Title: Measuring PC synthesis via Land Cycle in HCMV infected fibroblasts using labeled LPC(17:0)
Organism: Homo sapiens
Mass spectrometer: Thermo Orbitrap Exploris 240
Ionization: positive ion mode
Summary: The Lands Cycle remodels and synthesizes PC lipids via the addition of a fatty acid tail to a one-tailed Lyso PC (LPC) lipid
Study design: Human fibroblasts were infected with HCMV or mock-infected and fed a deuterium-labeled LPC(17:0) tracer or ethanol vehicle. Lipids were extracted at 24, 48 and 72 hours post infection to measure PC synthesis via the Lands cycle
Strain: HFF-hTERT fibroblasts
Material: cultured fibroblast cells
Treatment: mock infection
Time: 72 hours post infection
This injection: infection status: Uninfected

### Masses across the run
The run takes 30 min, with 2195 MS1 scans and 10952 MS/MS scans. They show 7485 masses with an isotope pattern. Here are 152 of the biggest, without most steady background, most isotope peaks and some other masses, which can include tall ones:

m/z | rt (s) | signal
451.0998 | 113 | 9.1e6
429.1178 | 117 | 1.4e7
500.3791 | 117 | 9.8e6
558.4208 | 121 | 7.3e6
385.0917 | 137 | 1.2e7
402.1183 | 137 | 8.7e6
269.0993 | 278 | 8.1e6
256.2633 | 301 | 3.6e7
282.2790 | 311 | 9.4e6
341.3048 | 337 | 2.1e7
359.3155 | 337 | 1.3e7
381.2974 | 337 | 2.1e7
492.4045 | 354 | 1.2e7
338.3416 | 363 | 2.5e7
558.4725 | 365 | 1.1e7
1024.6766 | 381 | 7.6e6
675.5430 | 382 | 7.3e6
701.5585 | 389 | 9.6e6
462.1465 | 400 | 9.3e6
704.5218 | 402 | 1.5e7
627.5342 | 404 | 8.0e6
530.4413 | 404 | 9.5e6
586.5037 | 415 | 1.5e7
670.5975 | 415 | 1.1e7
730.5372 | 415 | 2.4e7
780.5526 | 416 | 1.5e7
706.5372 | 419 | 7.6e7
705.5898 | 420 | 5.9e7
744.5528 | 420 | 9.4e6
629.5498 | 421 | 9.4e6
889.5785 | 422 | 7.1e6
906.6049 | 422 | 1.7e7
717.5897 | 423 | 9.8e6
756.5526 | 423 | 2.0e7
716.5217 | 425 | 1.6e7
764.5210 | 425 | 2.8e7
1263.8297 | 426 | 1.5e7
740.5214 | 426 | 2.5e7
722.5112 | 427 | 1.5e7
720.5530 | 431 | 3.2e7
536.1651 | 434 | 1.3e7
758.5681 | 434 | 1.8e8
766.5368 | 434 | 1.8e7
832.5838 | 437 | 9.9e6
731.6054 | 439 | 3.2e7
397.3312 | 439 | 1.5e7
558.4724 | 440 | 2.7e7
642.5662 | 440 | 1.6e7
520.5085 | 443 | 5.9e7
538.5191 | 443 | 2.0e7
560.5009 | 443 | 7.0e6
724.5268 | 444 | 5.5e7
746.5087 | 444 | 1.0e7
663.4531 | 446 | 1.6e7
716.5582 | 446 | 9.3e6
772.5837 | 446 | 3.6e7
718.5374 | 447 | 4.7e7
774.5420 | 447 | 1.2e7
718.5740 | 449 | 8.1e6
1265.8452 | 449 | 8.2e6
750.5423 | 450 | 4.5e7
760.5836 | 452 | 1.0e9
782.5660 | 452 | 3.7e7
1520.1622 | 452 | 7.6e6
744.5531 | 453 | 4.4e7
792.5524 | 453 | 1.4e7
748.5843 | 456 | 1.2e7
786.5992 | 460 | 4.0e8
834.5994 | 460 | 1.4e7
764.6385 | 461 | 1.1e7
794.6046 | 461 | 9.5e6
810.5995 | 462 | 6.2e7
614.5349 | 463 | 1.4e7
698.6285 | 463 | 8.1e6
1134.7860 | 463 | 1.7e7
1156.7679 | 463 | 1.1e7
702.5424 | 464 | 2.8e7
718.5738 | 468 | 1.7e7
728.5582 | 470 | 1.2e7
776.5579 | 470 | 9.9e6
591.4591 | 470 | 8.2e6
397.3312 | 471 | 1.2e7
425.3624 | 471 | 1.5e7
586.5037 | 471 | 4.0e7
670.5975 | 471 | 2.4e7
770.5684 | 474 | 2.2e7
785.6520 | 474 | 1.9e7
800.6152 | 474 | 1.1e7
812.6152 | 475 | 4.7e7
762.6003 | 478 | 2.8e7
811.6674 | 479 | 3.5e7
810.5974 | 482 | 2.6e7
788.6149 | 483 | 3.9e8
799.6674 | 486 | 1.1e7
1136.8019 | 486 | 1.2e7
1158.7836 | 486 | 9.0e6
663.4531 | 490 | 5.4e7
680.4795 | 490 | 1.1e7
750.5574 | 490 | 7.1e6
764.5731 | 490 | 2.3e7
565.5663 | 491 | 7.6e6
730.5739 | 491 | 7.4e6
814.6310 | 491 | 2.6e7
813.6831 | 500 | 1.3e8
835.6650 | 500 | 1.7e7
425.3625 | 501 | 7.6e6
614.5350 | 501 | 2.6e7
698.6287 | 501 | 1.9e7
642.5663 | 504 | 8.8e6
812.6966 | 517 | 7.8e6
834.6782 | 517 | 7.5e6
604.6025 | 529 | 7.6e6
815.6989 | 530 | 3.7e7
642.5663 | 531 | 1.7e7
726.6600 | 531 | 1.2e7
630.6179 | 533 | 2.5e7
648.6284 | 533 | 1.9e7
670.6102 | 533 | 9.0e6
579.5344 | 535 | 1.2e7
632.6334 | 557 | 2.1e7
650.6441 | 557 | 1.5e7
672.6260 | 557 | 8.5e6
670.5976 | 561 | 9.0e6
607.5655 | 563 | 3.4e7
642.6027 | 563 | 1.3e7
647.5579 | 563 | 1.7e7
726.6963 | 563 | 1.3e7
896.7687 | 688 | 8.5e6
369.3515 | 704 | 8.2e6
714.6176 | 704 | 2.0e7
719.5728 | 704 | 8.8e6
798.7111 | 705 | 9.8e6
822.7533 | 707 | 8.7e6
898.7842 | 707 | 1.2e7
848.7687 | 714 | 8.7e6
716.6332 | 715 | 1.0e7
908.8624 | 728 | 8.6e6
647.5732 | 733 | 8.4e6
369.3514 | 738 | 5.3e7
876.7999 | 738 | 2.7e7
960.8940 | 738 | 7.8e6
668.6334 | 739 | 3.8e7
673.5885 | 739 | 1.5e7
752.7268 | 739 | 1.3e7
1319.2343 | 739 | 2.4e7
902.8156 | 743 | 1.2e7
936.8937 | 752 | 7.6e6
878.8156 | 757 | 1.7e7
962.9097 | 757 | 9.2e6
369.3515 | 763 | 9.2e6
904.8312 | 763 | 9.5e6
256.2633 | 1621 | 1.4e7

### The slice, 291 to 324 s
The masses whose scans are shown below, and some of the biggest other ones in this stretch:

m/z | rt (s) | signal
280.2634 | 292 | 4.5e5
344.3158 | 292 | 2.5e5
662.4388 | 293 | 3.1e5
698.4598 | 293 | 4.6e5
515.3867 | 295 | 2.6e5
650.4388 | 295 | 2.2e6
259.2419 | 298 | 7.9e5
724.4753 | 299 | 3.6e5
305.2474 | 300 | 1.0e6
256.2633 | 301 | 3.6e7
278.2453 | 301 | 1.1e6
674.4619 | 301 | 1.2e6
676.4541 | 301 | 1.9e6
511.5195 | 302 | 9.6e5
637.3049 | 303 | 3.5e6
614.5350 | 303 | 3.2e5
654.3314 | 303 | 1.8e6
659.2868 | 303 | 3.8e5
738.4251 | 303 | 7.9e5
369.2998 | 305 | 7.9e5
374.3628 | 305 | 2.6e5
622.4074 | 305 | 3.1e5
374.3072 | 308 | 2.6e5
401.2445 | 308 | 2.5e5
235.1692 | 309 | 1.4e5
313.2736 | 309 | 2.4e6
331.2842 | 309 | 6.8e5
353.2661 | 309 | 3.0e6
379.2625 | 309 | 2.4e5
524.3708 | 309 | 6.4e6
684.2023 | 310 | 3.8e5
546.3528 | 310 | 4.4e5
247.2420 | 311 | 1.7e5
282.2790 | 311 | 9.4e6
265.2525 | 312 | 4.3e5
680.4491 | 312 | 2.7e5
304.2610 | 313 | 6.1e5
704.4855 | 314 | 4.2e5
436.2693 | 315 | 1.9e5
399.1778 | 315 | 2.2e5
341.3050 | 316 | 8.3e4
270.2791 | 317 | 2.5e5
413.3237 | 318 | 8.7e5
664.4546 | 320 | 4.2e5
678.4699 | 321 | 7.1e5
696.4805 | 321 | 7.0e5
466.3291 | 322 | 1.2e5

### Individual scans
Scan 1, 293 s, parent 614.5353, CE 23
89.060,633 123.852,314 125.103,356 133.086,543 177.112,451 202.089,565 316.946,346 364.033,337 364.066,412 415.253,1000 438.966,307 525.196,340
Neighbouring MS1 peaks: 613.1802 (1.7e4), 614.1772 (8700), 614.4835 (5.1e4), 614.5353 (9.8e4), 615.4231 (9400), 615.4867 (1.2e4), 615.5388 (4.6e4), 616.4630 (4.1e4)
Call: Ion formula C36H72NO6+; adduct and structure open. This scan alone may not settle the call. Some main peaks are unassigned, so the spectrum may be mixed.

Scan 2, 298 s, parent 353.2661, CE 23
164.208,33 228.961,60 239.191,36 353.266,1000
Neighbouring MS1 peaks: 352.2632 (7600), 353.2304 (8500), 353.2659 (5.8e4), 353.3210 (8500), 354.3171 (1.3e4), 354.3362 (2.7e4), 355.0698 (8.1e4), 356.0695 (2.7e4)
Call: Tentative composition C19H38NaO4+. Another ion of the same compound would help confirm this.

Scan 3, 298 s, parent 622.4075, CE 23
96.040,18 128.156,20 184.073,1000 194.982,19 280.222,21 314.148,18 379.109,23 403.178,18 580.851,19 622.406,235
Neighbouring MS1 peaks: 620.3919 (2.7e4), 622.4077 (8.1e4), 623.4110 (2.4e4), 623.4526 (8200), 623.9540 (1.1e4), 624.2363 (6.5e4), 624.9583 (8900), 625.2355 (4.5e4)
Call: Likely the lipid PC 23:1;O (C31H60NO9P, [M+H]+). (p = 0.82).
Fragment ions:
184.073: C5H15NO4P+
622.406: precursor

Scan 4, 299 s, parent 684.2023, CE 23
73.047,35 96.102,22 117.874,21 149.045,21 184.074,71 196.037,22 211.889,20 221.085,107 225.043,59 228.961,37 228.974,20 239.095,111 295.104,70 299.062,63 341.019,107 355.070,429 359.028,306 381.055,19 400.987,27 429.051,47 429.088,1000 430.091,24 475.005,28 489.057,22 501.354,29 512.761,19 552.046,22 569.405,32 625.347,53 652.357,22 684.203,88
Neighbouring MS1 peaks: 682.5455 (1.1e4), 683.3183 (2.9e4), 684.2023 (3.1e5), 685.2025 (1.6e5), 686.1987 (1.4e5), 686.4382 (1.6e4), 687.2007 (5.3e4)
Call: Reads as siloxane background ion. (p = 0.95)

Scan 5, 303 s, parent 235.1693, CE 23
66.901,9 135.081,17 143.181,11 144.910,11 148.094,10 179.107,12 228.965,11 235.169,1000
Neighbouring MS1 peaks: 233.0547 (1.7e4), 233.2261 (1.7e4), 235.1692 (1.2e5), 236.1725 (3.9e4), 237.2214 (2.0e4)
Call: Tentative composition C15H23O2+.

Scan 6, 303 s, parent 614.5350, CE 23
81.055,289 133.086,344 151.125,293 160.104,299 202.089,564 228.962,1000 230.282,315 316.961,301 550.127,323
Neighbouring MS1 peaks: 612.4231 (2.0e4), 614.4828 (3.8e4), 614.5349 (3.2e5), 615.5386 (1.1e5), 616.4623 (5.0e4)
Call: Tentative composition C36H72NO6+. This scan alone may not settle the call. Some main peaks are unassigned, so the spectrum may be mixed.

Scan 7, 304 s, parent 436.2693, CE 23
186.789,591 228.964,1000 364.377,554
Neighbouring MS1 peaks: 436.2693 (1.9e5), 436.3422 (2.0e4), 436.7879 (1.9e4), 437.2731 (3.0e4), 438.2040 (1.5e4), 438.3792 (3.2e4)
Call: Tentative composition C24H38NO6+. This scan alone may not settle the call. Some main peaks are unassigned, so the spectrum may be mixed.

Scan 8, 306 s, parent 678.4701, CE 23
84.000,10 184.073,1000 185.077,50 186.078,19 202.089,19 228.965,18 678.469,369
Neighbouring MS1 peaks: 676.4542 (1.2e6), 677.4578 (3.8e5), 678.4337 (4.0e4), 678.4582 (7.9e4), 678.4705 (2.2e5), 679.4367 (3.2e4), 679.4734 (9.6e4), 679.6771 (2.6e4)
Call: Likely the lipid PC 27:1;O (C35H68NO9P, [M+H]+). (p = 0.71).
Fragment ions:
184.073: C5H15NO4P+
678.469: precursor

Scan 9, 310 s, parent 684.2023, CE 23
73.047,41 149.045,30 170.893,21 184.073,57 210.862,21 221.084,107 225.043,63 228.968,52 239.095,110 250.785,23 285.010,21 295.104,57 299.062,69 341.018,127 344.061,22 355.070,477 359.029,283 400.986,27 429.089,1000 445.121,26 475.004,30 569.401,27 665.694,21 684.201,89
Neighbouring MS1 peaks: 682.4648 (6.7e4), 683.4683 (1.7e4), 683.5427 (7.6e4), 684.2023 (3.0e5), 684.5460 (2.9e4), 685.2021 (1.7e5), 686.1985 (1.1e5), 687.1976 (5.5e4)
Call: Reads as siloxane background ion. (p = 0.95)

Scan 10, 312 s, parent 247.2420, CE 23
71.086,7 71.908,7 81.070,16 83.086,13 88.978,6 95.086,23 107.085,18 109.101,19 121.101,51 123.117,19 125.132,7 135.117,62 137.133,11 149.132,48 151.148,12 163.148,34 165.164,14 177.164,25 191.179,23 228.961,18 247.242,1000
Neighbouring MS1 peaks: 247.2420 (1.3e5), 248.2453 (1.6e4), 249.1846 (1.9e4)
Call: Ion formula C18H31+; adduct and structure open. (p = 1.00).
Fragment ions:
71.086: C5H11+ (loss of C13H20)
81.070: C6H9+ (loss of C12H22)
83.086: C6H11+ (loss of C12H20)
95.086: C7H11+ (loss of C11H20)
107.085: C8H11+ (loss of C10H20)
109.101: C8H13+ (loss of C10H18)
121.101: C9H13+ (loss of C9H18)
123.117: C9H15+ (loss of C9H16)
125.132: C9H17+ (loss of C9H14)
135.117: C10H15+ (loss of C8H16)
137.133: C10H17+ (loss of C8H14)
149.132: C11H17+ (loss of C7H14)
151.148: C11H19+ (loss of C7H12)
163.148: C12H19+ (loss of C6H12)
165.164: C12H21+ (loss of C6H10)
177.164: C13H21+ (loss of C5H10)
191.179: C14H23+ (loss of C4H8)
247.242: precursor

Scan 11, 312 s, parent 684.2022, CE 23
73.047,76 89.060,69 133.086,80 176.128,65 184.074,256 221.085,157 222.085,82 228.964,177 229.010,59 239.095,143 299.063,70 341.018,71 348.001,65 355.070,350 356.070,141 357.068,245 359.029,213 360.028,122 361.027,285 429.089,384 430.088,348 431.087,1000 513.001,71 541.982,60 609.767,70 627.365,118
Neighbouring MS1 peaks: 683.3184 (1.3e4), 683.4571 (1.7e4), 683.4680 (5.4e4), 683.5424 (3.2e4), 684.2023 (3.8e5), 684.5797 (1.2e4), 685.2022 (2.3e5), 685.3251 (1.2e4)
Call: Reads as siloxane background ion. This scan alone may not settle the call. (p = 0.93)

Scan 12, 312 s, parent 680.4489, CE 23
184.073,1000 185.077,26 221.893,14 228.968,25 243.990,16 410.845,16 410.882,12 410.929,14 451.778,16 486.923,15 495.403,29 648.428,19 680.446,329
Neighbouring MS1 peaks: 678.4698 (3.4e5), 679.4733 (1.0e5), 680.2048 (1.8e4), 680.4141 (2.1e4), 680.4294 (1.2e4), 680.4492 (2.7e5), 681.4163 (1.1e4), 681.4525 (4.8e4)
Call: Ion formula C34H67NO10P+; adduct and structure open. (p = 0.98). Likely class: Glycerophospholipids.
Fragment ions:
184.073: C5H15NO4P+
680.446: precursor

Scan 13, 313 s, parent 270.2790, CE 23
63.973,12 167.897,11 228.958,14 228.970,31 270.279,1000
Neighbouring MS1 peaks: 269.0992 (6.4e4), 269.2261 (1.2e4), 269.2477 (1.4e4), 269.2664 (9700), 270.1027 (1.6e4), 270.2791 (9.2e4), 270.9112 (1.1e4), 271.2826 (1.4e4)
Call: Tentative composition C17H36NO+. This scan alone may not settle the call.

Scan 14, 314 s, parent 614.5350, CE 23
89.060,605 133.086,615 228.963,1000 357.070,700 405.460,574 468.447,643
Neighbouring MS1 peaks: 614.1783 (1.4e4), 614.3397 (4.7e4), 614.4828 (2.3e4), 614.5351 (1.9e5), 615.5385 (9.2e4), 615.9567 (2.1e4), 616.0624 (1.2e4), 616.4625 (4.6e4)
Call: Ion formula C36H72NO6+; adduct and structure open. This scan alone may not settle the call. Some main peaks are unassigned, so the spectrum may be mixed.

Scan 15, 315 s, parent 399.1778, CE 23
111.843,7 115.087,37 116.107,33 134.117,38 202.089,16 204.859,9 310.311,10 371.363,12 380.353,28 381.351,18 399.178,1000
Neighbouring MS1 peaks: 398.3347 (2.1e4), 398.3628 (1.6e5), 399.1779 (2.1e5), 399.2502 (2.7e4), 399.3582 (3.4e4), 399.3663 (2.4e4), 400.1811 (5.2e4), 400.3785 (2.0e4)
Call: No confident formula. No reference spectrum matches.

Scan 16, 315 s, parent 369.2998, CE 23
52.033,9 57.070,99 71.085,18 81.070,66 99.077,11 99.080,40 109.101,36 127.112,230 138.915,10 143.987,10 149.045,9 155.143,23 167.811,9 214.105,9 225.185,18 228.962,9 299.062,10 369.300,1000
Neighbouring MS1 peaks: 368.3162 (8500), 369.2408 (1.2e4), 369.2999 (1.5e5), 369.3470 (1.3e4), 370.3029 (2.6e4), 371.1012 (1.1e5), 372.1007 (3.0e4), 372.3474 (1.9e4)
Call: Tentative composition C22H41O4+.
Fragment ions:
57.070: C4H9+
71.085: C5H11+
81.070: C6H9+
99.080: C6H11O+
109.101: C8H13+
127.112: C8H15O+
155.143: C10H19O+
225.185: C14H25O2+ (loss of C8H16O2)
369.300: precursor

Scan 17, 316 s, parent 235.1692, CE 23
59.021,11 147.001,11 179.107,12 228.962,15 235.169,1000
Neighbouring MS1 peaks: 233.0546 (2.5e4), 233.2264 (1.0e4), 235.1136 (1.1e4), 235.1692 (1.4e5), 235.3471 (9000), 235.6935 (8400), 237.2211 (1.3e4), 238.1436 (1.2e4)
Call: Tentative composition C15H23O2+.

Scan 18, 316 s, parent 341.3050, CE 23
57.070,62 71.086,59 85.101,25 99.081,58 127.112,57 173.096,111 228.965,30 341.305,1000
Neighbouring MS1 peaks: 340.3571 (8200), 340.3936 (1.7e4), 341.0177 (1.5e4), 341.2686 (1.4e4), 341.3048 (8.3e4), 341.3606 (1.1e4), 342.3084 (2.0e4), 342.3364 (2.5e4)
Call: Ion formula C21H41O3+; adduct and structure open. (p = 0.94).
Fragment ions:
57.070: C4H9+
71.086: C5H11+
85.101: C6H13+
99.081: C6H11O+
127.112: C8H15O+
341.305: precursor

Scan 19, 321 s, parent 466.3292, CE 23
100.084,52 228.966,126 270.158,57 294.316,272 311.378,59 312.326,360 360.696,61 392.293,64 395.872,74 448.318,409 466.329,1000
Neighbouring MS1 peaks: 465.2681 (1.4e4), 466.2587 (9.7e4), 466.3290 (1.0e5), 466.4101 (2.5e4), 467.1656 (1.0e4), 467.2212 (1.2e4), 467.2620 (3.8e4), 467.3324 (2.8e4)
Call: C23H49NO6P+; most likely C23H48NO6P as [M+H]+. No structure assigned. (p = 0.94). Likely class: Glycerophospholipids.
Fragment ions:
294.316: C20H40N+ (loss of C3H9O6P)
312.326: C20H42NO+ (loss of C3H7O5P)
392.293: C20H43NO4P+ (loss of C3H6O2)
448.318: C23H47NO5P+ (loss of H2O)
466.329: precursor

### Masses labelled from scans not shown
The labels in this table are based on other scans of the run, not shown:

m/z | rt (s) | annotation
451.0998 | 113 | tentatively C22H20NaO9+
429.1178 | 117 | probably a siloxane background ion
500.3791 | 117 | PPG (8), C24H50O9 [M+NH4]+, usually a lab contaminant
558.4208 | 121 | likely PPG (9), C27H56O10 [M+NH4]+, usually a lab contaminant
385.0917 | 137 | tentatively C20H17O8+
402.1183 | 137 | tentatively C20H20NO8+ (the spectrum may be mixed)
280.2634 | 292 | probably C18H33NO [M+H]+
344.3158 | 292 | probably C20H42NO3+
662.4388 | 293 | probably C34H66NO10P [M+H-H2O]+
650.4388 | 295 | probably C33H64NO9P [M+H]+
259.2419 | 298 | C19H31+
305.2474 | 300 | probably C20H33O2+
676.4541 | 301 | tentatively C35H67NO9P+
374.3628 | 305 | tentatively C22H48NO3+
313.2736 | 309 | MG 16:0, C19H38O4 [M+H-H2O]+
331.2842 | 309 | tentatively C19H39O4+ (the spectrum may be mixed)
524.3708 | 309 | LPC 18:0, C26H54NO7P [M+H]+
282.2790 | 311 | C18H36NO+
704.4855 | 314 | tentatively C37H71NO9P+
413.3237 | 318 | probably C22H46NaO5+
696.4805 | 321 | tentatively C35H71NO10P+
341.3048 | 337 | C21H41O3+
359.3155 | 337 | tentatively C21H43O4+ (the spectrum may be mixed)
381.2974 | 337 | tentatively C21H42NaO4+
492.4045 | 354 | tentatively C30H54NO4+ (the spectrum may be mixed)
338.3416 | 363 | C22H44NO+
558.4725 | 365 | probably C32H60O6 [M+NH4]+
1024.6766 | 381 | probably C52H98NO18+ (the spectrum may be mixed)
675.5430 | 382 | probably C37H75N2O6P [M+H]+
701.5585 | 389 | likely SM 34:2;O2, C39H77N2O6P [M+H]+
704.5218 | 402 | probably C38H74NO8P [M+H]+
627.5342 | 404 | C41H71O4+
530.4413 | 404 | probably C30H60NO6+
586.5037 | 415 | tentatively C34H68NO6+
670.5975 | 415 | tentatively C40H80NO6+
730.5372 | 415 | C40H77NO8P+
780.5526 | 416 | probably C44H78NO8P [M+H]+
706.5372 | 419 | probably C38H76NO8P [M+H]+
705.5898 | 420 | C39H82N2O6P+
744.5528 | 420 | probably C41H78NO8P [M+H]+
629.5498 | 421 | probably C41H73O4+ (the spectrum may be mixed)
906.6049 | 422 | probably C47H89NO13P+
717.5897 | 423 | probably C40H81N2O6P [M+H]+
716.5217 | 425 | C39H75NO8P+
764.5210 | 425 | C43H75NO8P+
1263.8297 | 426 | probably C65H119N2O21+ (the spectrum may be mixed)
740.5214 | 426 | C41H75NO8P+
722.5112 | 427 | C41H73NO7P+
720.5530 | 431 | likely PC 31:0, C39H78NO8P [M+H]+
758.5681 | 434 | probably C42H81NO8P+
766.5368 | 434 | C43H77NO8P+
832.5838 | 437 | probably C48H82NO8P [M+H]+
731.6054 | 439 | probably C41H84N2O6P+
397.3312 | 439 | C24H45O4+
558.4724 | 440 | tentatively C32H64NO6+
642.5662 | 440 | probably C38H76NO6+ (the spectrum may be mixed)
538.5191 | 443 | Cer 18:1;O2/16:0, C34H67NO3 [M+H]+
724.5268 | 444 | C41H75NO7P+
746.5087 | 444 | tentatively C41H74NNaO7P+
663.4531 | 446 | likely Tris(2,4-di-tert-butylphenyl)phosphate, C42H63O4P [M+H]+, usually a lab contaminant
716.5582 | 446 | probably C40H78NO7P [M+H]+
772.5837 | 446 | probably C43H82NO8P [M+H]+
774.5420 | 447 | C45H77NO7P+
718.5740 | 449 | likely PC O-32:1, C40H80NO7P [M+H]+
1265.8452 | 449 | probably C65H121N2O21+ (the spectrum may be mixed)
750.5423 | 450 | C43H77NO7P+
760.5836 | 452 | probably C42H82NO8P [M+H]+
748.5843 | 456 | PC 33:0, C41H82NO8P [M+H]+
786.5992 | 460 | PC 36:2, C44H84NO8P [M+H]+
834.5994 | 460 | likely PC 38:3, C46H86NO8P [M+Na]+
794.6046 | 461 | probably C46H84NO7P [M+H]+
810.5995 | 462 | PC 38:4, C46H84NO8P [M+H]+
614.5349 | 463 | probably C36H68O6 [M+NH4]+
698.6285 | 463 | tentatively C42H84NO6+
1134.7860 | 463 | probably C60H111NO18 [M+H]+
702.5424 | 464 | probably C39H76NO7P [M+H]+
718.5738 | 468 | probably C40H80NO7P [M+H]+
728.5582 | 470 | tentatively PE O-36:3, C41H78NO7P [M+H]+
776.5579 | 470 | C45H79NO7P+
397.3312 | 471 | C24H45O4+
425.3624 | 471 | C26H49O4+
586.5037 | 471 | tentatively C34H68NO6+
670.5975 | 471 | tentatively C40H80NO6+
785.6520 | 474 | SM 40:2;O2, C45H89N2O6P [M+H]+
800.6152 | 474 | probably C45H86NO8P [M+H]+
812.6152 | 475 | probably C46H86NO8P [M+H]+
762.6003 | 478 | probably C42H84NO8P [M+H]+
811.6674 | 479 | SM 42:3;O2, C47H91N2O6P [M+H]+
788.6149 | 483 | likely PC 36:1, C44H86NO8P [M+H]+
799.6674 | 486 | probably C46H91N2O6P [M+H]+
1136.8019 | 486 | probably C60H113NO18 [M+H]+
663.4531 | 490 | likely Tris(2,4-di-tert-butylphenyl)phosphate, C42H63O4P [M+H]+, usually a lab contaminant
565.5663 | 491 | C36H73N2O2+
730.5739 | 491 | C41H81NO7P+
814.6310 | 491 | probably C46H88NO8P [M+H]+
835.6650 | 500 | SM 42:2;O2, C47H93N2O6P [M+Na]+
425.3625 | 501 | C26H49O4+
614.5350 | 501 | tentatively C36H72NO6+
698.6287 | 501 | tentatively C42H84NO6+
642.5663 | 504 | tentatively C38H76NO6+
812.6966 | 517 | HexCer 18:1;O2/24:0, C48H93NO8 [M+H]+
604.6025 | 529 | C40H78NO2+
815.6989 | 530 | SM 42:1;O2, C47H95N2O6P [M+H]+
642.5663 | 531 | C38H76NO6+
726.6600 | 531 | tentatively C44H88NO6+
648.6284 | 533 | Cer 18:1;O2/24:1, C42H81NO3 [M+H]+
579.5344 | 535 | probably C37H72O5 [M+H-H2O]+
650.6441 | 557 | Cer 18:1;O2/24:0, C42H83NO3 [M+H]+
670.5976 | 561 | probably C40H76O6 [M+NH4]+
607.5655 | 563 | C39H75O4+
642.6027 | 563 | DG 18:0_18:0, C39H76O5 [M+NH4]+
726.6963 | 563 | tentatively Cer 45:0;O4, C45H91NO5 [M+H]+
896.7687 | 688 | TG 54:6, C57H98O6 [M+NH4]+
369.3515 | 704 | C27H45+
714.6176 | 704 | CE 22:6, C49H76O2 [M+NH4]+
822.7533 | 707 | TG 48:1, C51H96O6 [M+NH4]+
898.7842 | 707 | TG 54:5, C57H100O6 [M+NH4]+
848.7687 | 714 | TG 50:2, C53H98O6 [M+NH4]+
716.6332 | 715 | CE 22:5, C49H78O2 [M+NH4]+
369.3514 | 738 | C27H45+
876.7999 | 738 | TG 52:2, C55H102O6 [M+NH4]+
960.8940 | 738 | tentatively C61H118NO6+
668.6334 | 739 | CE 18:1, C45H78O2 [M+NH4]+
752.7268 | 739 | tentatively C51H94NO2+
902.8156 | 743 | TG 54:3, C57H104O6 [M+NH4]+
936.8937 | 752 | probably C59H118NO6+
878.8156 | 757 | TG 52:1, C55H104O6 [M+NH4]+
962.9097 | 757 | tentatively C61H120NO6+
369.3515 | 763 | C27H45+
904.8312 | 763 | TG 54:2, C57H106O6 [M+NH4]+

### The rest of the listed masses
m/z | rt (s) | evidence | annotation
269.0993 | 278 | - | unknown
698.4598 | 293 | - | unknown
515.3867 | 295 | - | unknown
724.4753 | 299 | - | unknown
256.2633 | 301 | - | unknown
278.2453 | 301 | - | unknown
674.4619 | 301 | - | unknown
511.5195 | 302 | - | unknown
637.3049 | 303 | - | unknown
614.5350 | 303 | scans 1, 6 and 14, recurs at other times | probably C36H72NO6+ (the spectrum may be mixed) (perhaps background, or a peak's tail)
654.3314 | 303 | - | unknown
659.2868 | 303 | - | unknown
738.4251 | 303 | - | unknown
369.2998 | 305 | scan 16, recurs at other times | tentatively C22H41O4+ (perhaps background, or a peak's tail)
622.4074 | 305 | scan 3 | likely PC 23:1;O, C31H60NO9P [M+H]+
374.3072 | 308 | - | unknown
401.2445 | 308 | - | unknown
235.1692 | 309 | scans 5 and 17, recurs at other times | tentatively C15H23O2+ (perhaps background, or a peak's tail)
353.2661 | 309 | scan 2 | tentatively C19H38NaO4+
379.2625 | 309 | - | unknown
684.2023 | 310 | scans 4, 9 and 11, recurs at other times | probably a siloxane background ion (perhaps background, or a peak's tail)
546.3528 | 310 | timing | probably [M+Na]+ of the molecule that gives 524.3708 (LPC 18:0)
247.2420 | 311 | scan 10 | C18H31+
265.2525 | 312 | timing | probably [M+H-NH3]+ of the molecule that gives 282.2790 (C18H35NO)
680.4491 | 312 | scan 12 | C34H67NO10P+
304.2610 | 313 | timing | probably [M+Na]+ of the molecule that gives 282.2790 (C18H35NO)
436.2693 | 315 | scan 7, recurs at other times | tentatively C24H38NO6+ (the spectrum may be mixed) (perhaps background, or a peak's tail)
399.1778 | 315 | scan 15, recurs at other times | unknown (perhaps background, or a peak's tail)
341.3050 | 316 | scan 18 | C21H41O3+
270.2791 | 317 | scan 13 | tentatively C17H36NO+
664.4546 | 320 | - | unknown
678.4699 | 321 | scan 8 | likely PC 27:1;O, C35H68NO9P [M+H]+
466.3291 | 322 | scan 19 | probably C23H48NO6P [M+H]+
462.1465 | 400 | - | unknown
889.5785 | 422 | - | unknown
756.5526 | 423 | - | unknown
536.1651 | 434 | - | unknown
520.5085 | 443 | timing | probably [M+H-H2O]+ of the molecule that gives 538.5191 (Cer 18:1;O2/16:0)
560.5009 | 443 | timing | probably [M+Na]+ of the molecule that gives 538.5191 (Cer 18:1;O2/16:0)
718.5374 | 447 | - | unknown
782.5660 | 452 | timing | probably [M+Na]+ of the molecule that gives 760.5836 (C42H82NO8P)
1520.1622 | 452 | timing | probably [2M+H]+ of the molecule that gives 760.5836 (C42H82NO8P)
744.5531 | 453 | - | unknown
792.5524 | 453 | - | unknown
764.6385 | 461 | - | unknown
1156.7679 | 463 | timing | probably [M+Na]+ of the molecule that gives 1134.7860 (C60H111NO18)
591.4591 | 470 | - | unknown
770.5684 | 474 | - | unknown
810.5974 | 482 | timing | probably [M+Na]+ of the molecule that gives 788.6149 (likely PC 36:1)
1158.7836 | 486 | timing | probably [M+Na]+ of the molecule that gives 1136.8019 (C60H113NO18)
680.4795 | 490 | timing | probably [M+NH4]+ of the molecule that gives 663.4531 (likely Tris(2,4-di-tert-butylphenyl)phosphate), usually a lab contaminant
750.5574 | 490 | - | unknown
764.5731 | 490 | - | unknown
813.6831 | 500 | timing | probably [M+H]+ of the molecule that gives 835.6650 (SM 42:2;O2)
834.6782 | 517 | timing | probably [M+Na]+ of the molecule that gives 812.6966 (HexCer 18:1;O2/24:0)
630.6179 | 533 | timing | probably [M+H-H2O]+ of the molecule that gives 648.6284 (Cer 18:1;O2/24:1)
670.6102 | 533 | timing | probably [M+Na]+ of the molecule that gives 648.6284 (Cer 18:1;O2/24:1)
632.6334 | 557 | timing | probably [M+H-H2O]+ of the molecule that gives 650.6441 (Cer 18:1;O2/24:0)
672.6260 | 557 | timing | probably [M+Na]+ of the molecule that gives 650.6441 (Cer 18:1;O2/24:0)
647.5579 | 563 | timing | probably [M+Na]+ of the molecule that gives 642.6027 (DG 18:0_18:0)
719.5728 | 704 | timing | probably [M+Na]+ of the molecule that gives 714.6176 (CE 22:6)
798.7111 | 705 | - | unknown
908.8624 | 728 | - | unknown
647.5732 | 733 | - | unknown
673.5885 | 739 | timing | probably [M+Na]+ of the molecule that gives 668.6334 (CE 18:1)
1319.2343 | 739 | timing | probably [2M+NH4]+ of the molecule that gives 668.6334 (CE 18:1)
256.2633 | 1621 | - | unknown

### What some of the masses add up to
- At 309 s, 2 masses probably come from one molecule, LPC 18:0 (C26H54NO7P): 524.3708 [M+H]+ and 546.3528 [M+Na]+.
- At 311 s, 3 masses probably come from one molecule, C18H35NO: 282.2790 [M+H]+, 304.2610 [M+Na]+ and 265.2525 [M+H-NH3]+.
- At 443 s, 3 masses probably come from one molecule, Cer 18:1;O2/16:0 (C34H67NO3): 538.5191 [M+H]+, 560.5009 [M+Na]+ and 520.5085 [M+H-H2O]+.
- At 452 s, 3 masses probably come from one molecule, C42H82NO8P: 760.5836 [M+H]+, 782.5660 [M+Na]+ and 1520.1622 [2M+H]+.
- At 463 s, 2 masses probably come from one molecule, C60H111NO18: 1134.7860 [M+H]+ and 1156.7679 [M+Na]+.
- At 483 s, 2 masses probably come from one molecule, likely PC 36:1 (C44H86NO8P): 788.6149 [M+H]+ and 810.5974 [M+Na]+.
- At 486 s, 2 masses probably come from one molecule, C60H113NO18: 1136.8019 [M+H]+ and 1158.7836 [M+Na]+.
- At 490 s, 2 masses probably come from one molecule, likely Tris(2,4-di-tert-butylphenyl)phosphate (C42H63O4P), usually a lab contaminant: 663.4531 [M+H]+ and 680.4795 [M+NH4]+.
- At 500 s, 2 masses probably come from one molecule, SM 42:2;O2 (C47H93N2O6P): 835.6650 [M+Na]+ and 813.6831 [M+H]+.
- At 517 s, 2 masses probably come from one molecule, HexCer 18:1;O2/24:0 (C48H93NO8): 812.6966 [M+H]+ and 834.6782 [M+Na]+.
- At 533 s, 3 masses probably come from one molecule, Cer 18:1;O2/24:1 (C42H81NO3): 648.6284 [M+H]+, 670.6102 [M+Na]+ and 630.6179 [M+H-H2O]+.
- At 557 s, 3 masses probably come from one molecule, Cer 18:1;O2/24:0 (C42H83NO3): 650.6441 [M+H]+, 672.6260 [M+Na]+ and 632.6334 [M+H-H2O]+.
- At 563 s, 2 masses probably come from one molecule, DG 18:0_18:0 (C39H76O5): 642.6027 [M+NH4]+ and 647.5579 [M+Na]+.
- At 704 s, 2 masses probably come from one molecule, CE 22:6 (C49H76O2): 714.6176 [M+NH4]+ and 719.5728 [M+Na]+.
- At 739 s, 3 masses probably come from one molecule, CE 18:1 (C45H78O2): 668.6334 [M+NH4]+, 673.5885 [M+Na]+ and 1319.2343 [2M+NH4]+.